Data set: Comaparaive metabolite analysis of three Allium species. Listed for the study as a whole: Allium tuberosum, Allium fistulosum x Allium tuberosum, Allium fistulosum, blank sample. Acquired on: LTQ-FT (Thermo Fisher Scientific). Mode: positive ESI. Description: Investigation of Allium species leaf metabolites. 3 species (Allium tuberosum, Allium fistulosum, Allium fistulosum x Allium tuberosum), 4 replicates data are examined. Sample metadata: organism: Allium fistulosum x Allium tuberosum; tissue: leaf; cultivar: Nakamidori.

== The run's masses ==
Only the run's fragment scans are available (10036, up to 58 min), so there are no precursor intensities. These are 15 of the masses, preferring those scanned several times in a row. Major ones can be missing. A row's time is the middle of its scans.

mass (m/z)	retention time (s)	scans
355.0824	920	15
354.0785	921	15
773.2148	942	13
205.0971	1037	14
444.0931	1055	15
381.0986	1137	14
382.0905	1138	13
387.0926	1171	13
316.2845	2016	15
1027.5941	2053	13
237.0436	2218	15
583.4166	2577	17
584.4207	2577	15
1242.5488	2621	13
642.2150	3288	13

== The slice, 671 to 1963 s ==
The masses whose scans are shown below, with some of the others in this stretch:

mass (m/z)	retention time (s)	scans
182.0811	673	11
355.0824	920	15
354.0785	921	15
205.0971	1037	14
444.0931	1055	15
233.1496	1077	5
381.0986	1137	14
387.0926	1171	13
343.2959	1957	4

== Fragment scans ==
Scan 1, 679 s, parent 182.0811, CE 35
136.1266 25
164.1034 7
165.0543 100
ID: Ion formula C9H12NO3+; adduct and structure open. (p = 0.95)

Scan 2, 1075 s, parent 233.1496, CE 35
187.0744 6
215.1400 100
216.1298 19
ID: Ion formula C10H21N2O4+; adduct and structure open. (p = 0.95)

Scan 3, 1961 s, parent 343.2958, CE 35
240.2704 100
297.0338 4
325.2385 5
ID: Ion formula C19H39N2O3+; adduct and structure open. (p = 0.98)

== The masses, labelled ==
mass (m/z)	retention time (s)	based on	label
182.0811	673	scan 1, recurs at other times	C9H12NO3+ (perhaps background, or a peak's tail)
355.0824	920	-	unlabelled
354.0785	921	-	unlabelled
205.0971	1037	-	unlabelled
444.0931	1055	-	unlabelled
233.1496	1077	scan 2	C10H21N2O4+
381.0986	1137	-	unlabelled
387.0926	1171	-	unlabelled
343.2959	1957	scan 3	C19H39N2O3+